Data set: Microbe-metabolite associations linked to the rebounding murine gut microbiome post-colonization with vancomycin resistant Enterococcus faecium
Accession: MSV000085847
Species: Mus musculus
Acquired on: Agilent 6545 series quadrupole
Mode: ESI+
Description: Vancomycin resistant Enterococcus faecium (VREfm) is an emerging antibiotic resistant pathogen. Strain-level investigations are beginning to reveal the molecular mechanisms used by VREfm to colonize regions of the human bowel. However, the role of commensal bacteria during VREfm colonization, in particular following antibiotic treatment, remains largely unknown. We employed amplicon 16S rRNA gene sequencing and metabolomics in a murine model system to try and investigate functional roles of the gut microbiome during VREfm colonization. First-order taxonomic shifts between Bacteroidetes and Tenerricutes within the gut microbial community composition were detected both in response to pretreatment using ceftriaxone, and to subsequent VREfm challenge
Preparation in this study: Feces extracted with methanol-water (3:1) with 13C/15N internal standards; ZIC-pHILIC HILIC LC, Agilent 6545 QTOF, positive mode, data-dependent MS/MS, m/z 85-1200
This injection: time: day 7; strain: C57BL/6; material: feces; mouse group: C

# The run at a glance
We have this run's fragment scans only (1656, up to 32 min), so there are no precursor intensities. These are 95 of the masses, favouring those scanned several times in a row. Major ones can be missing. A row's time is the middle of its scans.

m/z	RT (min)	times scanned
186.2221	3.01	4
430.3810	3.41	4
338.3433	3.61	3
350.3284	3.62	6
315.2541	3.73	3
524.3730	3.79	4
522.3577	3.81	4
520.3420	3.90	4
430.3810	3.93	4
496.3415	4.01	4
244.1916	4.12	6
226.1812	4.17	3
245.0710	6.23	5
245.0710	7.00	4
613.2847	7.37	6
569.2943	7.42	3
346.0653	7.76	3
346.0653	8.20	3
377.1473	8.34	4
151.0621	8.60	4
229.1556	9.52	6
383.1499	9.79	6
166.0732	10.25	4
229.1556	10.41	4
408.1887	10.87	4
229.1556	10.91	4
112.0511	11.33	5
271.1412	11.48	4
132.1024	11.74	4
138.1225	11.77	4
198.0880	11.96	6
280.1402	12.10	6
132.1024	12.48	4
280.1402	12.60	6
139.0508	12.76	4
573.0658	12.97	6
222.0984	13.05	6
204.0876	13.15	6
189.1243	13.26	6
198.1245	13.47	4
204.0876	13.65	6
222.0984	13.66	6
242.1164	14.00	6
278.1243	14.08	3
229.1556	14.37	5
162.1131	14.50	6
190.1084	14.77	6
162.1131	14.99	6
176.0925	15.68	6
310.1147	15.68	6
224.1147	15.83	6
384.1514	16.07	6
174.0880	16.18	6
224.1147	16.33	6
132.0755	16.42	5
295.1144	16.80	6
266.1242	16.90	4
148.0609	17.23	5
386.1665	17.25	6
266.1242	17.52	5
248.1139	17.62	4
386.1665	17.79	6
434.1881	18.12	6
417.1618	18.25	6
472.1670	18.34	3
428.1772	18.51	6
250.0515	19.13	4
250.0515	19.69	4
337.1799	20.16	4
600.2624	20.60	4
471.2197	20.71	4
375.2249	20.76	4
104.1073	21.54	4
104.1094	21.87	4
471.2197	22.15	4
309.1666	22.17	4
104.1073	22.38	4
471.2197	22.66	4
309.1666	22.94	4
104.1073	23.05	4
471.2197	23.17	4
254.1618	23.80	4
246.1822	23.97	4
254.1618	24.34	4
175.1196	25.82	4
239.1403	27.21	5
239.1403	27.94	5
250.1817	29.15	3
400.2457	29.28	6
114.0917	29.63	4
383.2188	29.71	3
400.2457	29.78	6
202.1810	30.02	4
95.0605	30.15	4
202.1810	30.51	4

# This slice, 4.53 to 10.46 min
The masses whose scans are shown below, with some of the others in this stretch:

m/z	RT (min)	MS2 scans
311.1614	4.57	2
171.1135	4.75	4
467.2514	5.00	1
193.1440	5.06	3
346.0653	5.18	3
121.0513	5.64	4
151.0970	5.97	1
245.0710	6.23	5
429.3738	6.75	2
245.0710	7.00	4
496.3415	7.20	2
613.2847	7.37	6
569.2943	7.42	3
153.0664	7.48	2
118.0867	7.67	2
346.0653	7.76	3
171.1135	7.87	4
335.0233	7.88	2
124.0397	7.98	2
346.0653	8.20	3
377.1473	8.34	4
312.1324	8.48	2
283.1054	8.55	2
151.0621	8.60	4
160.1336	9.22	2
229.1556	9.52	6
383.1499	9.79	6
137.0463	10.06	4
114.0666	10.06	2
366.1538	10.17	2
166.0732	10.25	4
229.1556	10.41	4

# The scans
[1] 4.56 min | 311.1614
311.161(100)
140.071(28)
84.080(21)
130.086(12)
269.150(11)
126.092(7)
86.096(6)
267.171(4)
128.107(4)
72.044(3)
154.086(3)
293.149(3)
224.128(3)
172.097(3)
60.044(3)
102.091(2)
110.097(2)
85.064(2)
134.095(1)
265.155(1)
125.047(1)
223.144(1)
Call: Ion C15H23N2O5+, likely [M+H]+ of C15H22N2O5; structure open. Confidence 0.98. Likely class: Carboxylic acids and derivatives.
Ranked candidates for C15H22N2O5 [M+H]+:
- COc1cn(CCCCC(NC(C)=O)C(=O)O)c(C)cc1=O (in silico) 0.07
- CCc1c(O)c(=O)ccn1CCCCC(NC(C)=O)C(=O)O (in silico) 0.03
- other 0.90
Annotated peaks:
- 311.161: precursor
- 293.149: C15H21N2O4+
- 269.150: C13H21N2O4+
- 267.171: C14H23N2O3+
- 265.155: C14H21N2O3+
- 224.128: C12H18NO3+
- 223.144: C12H19N2O2+
- 172.097: C8H14NO3+
- 154.086: C8H12NO2+
- 140.071: C7H10NO2+
- 134.095: C9H12N+
- 130.086: C6H12NO2+
- 128.107: C7H14NO+
- 126.092: C7H12NO+
- 110.097: C7H12N+
- 102.091: C5H12NO+
- 86.096: C5H12N+
- 85.064: C5H9O+
- 84.080: C5H10N+
- 72.044: C3H6NO+
- 60.044: C2H6NO+

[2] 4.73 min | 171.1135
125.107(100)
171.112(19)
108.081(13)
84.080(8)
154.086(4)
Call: Ion formula C8H15N2O2+; adduct and structure open. Confidence 1.00. Likely class: Carboxylic acids and derivatives.
Annotated peaks:
- 171.112: precursor
- 154.086: C8H12NO2+
- 125.107: C7H13N2+
- 108.081: C7H10N+
- 84.080: C5H10N+

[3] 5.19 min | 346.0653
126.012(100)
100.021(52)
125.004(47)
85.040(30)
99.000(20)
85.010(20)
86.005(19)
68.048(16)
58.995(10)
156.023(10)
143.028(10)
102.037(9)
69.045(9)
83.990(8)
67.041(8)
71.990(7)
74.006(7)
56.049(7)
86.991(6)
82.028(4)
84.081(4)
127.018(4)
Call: Ion C11H16N5O4S2+, likely [M+H]+ of C11H15N5O4S2; structure open. Confidence 0.94.
Ranked candidates for C11H15N5O4S2 [M+H]+:
- CON=C(C(=O)NCC1NC(C(=O)O)CS1)c1csc(N)n1 (in silico) 0.15
- other 0.85
Annotated peaks:
- 143.028: C5H7N2OS+
- 126.012: C4H4N3S+
- 125.004: C4H3N3S+•
- 102.037: C4H8NS+
- 100.021: C4H6NS+
- 99.000: C3H3N2S+
- 86.005: C3H4NS+
- 85.040: C3H5N2O+
- 85.010: C4H5S+
- 84.081: C5H10N+
- 83.990: C3H2NS+
- 82.028: C4H4NO+
- 74.006: C2H4NS+
- 71.990: C2H2NS+
- 69.045: C3H5N2+
- 68.048: C4H6N+
- 58.995: C2H3S+
- 56.049: C3H6N+

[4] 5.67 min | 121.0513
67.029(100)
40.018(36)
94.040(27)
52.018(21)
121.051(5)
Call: [M+H]+ of Purine (C5H4N4); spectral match. c1ncc2nc[nH]c2n1 Regioisomers cannot be ruled out by MS2. Compound class: Imidazopyrimidines.
Annotated peaks:
- 121.051: precursor
- 94.040: C4H4N3+
- 67.029: C3H3N2+
- 52.018: C3H2N+
- 40.018: C2H2N+

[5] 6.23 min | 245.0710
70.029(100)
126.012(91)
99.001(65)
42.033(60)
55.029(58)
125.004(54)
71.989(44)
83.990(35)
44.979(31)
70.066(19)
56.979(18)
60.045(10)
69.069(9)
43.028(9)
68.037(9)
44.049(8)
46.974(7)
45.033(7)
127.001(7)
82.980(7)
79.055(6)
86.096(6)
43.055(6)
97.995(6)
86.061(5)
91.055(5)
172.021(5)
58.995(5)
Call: Ion C8H13N4O3S+, likely [M+H]+ of C8H12N4O3S; structure open. Confidence 0.94.
Ranked candidates for C8H12N4O3S [M+H]+:
- CON=C(C(=O)NCCO)c1csc(N)n1 0.46
- other 0.54
Annotated peaks:
- 126.012: C4H4N3S+
- 99.001: C3H3N2S+
- 86.096: C5H12N+
- 83.990: C3H2NS+
- 82.980: H3O3S+
- 79.055: C6H7+
- 71.989: C2H2NS+
- 70.066: C4H8N+
- 70.029: C3H4NO+
- 69.069: C5H9+
- 60.045: C2H6NO+
- 58.995: C2H3S+
- 56.979: C2HS+
- 55.029: C2H3N2+
- 45.033: C2H5O+
- 44.979: CHS+
- 44.049: C2H6N+
- 43.055: C3H7+
- 42.033: C2H4N+

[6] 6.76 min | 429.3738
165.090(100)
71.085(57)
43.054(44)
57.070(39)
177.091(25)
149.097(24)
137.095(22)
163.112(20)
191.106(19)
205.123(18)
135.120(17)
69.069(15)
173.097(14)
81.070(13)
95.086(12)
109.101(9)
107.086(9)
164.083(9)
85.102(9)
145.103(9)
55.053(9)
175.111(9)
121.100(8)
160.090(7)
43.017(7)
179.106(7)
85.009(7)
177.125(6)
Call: Ion formula C29H49O2+; adduct and structure open. Confidence 0.98.
Annotated peaks:
- 191.106: C12H15O2+
- 179.106: C11H15O2+
- 177.091: C11H13O2+
- 175.111: C12H15O+
- 165.090: C10H13O2+
- 163.112: C11H15O+
- 121.100: C9H13+
- 109.101: C8H13+
- 95.086: C7H11+
- 85.102: C6H13+
- 81.070: C6H9+
- 71.085: C5H11+
- 69.069: C5H9+
- 57.070: C4H9+
- 55.053: C4H7+
- 43.054: C3H7+
- 43.017: C2H3O+

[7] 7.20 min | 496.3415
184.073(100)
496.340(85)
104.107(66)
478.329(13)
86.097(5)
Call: Level 3: LPC 16:0 | C24H50NO7P | [M+H]+.
Annotated peaks:
- 496.340: precursor
- 478.329: C24H49NO6P+
- 184.073: C5H15NO4P+
- 104.107: C5H14NO+
- 86.097: C5H12N+

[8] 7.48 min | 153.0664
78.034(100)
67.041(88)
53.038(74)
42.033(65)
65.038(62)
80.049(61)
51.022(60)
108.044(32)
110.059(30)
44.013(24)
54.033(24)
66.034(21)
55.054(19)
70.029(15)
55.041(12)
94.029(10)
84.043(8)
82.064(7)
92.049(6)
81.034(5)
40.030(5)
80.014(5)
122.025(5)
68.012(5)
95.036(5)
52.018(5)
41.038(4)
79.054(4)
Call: C7H8N2O2, seen as [M+H]+. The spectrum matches N1-Methyl-2-pyridone-5-carboxamide, Cn1cc(C(=N)O)ccc1=O (MSI level 2). Class: Organoheterocyclic compounds > Pyridines and derivatives.
Annotated peaks:
- 110.059: C6H8NO+
- 108.044: C6H6NO+
- 94.029: C5H4NO+
- 92.049: C6H6N+
- 84.043: C4H6NO+
- 82.064: C5H8N+
- 80.049: C5H6N+
- 78.034: C5H4N+
- 70.029: C3H4NO+
- 66.034: C4H4N+
- 65.038: C5H5+
- 55.054: C4H7+
- 54.033: C3H4N+
- 53.038: C4H5+
- 51.022: C4H3+
- 44.013: CH2NO+
- 42.033: C2H4N+
- 41.038: C3H5+

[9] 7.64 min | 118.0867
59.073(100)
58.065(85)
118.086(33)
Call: Ion formula C5H12NO2+; adduct and structure open. Confidence 1.00.
Annotated peaks:
- 118.086: precursor
- 58.065: C3H8N+

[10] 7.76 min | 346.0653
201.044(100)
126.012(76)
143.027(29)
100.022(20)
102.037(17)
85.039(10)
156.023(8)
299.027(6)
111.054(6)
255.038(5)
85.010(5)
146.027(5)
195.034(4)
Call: Ion C11H16N5O4S2+, likely [M+H]+ of C11H15N5O4S2; structure open. Confidence 0.96. Likely class: Carboxylic acids and derivatives.
Ranked candidates for C11H15N5O4S2 [M+H]+:
- CON=C(C(=O)NCC1NC(C(=O)O)CS1)c1csc(N)n1 (in silico) 0.18
- other 0.82
Annotated peaks:
- 299.027: C10H11N4O3S2+
- 201.044: C6H9N4O2S+
- 195.034: C7H7N4OS+
- 156.023: C5H6N3OS+
- 146.027: C5H8NO2S+
- 143.027: C5H7N2OS+
- 126.012: C4H4N3S+
- 111.054: C5H7N2O+
- 102.037: C4H8NS+
- 100.022: C4H6NS+
- 85.039: C3H5N2O+
- 85.010: C4H5S+

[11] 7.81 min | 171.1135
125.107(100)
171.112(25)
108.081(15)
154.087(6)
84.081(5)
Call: Ion C8H15N2O2+, likely [M+H]+ of C8H14N2O2; structure open. Confidence 0.89. Likely class: Carboxylic acids and derivatives.
Annotated peaks:
- 171.112: precursor
- 154.087: C8H12NO2+
- 125.107: C7H13N2+
- 108.081: C7H10N+
- 84.081: C5H10N+

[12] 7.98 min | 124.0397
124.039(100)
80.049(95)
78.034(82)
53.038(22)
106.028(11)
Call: Level 2: nicotinic acid | C6H5NO2 | [M+H]+ | O=C(O)c1cccnc1 A positional isomer or stereoisomer could give the same spectrum. Compound class: Pyridines and derivatives.
Annotated peaks:
- 124.039: precursor
- 106.028: C6H4NO+
- 80.049: C5H6N+
- 78.034: C5H4N+
- 53.038: C4H5+

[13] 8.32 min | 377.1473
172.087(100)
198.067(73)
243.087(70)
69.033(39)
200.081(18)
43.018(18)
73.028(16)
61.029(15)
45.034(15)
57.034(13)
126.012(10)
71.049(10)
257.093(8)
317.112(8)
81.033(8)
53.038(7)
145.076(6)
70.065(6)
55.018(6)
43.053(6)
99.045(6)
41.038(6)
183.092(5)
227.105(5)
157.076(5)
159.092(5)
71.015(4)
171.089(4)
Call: Level 2: Riboflavin | C17H20N4O6 | [M+H]+ | Cc1cc2nc3c(O)nc(=O)nc-3n(CC(O)C(O)C(O)CO)c2cc1C. Class: Organoheterocyclic compounds / Pteridines and derivatives.
Annotated peaks:
- 243.087: C12H11N4O2+ from *n1c2nc(=O)nc(O)c-2nc2cc(C)c(C)cc21
- 200.081: C11H10N3O+
- 198.067: C11H8N3O+
- 172.087: C10H10N3+
- 159.092: C10H11N2+
- 157.076: C10H9N2+
- 145.076: C9H9N2+
- 99.045: C5H7O2+
- 81.033: C5H5O+
- 73.028: C3H5O2+
- 71.049: C4H7O+
- 69.033: C4H5O+
- 61.029: C2H5O2+
- 57.034: C3H5O+
- 55.018: C3H3O+
- 53.038: C4H5+
- 45.034: C2H5O+
- 43.018: C2H3O+
- 41.038: C3H5+

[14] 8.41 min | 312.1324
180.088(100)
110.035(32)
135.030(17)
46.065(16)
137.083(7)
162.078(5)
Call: Putatively N2,N2-Dimethylguanosine (C12H17N5O5, [M+H]+): CN(C)c1nc(O)c2ncn(C3OC(CO)C(O)C3O)c2n1. (Nucleosides, nucleotides, and analogues > Purine nucleosides).
Annotated peaks:
- 180.088: C7H10N5O+ from *n1cnc2c(O)nc(N(C)C)nc21
- 162.078: C7H8N5+
- 137.083: C6H9N4+
- 135.030: C5H3N4O+
- 110.035: C4H4N3O+
- 46.065: C2H8N+

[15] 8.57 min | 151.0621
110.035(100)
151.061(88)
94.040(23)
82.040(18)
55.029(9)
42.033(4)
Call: Ion formula C6H7N4O+; adduct and structure open. Confidence 1.00. Likely class: Imidazopyrimidines.
Annotated peaks:
- 151.061: precursor
- 110.035: C4H4N3O+
- 94.040: C4H4N3+
- 82.040: C3H4N3+
- 55.029: C2H3N2+
- 42.033: C2H4N+

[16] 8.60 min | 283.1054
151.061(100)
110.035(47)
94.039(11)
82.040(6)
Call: Neutral formula C11H14N4O5 ([M+H]+); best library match 1-Methylinosine, SMILES C1(n2cnc3c(=O)n(C)cnc32)OC(CO)C(O)C1O. A positional isomer or stereoisomer could give the same spectrum. Compound class: Nucleosides, nucleotides, and analogues / Purine nucleosides.
Annotated peaks:
- 151.061: C6H7N4O+ from *n1cnc2c(=O)n(C)cnc21
- 110.035: C4H4N3O+
- 94.039: C4H4N3+
- 82.040: C3H4N3+

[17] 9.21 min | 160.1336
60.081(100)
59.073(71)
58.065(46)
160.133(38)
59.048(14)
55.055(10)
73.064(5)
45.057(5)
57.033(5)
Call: Ion formula C8H18NO2+; adduct and structure open. Confidence 1.00.
Annotated peaks:
- 160.133: precursor
- 60.081: C3H10N+
- 59.048: C3H7O+
- 58.065: C3H8N+
- 57.033: C3H5O+
- 55.055: C4H7+

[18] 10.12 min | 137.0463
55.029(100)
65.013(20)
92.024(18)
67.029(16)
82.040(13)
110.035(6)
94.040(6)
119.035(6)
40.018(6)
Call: Putatively Hypoxanthine (C5H4N4O, [M+H]+): Oc1ncnc2[nH]cnc12 Regioisomers cannot be ruled out by MS2. Class: Organoheterocyclic compounds / Imidazopyrimidines.
Annotated peaks:
- 119.035: C5H3N4+
- 110.035: C4H4N3O+
- 94.040: C4H4N3+
- 92.024: C4H2N3+
- 82.040: C3H4N3+
- 67.029: C3H3N2+
- 65.013: C3HN2+
- 55.029: C2H3N2+
- 40.018: C2H2N+

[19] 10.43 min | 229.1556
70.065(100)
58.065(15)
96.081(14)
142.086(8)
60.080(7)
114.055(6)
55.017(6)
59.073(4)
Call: Ion formula C11H21N2O3+; adduct and structure open. Confidence 0.99. Likely class: Carboxylic acids and derivatives.
Annotated peaks:
- 142.086: C7H12NO2+
- 114.055: C5H8NO2+
- 96.081: C6H10N+
- 70.065: C4H8N+
- 60.080: C3H10N+
- 58.065: C3H8N+
- 55.017: C3H3O+

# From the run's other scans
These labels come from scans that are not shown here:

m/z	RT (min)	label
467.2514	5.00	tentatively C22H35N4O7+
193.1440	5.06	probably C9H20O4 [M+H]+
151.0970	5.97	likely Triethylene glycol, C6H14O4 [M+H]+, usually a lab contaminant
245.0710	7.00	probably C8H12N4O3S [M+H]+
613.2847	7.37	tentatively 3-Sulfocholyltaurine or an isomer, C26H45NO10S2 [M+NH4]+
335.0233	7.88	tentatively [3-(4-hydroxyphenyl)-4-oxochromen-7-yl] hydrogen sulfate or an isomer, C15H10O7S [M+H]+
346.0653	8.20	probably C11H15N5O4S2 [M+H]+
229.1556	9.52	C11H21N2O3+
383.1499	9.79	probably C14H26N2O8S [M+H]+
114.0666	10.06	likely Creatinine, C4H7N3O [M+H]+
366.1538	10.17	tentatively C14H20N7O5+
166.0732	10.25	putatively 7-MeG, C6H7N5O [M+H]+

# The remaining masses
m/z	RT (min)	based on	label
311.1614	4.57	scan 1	probably C15H22N2O5 [M+H]+
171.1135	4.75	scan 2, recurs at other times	C8H15N2O2+ (perhaps background, or a peak's tail)
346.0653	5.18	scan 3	probably C11H15N5O4S2 [M+H]+
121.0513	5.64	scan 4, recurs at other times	putatively Purine, C5H4N4 [M+H]+ (perhaps background, or a peak's tail)
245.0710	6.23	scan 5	probably C8H12N4O3S [M+H]+
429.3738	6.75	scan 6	C29H49O2+
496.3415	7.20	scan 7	LPC 16:0, C24H50NO7P [M+H]+
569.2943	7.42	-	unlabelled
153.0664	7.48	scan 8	putatively N1-Methyl-2-pyridone-5-carboxamide, C7H8N2O2 [M+H]+
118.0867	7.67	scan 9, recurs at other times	C5H12NO2+ (perhaps background, or a peak's tail)
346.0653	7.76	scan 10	probably C11H15N5O4S2 [M+H]+
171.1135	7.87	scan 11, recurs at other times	probably C8H14N2O2 [M+H]+ (perhaps background, or a peak's tail)
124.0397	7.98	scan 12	putatively nicotinic acid, C6H5NO2 [M+H]+
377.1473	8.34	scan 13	putatively Riboflavin, C17H20N4O6 [M+H]+
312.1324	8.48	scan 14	putatively N2,N2-Dimethylguanosine, C12H17N5O5 [M+H]+
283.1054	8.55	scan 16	putatively 1-Methylinosine, C11H14N4O5 [M+H]+
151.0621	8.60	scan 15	C6H7N4O+
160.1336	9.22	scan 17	C8H18NO2+
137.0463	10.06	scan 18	putatively Hypoxanthine, C5H4N4O [M+H]+
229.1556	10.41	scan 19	C11H21N2O3+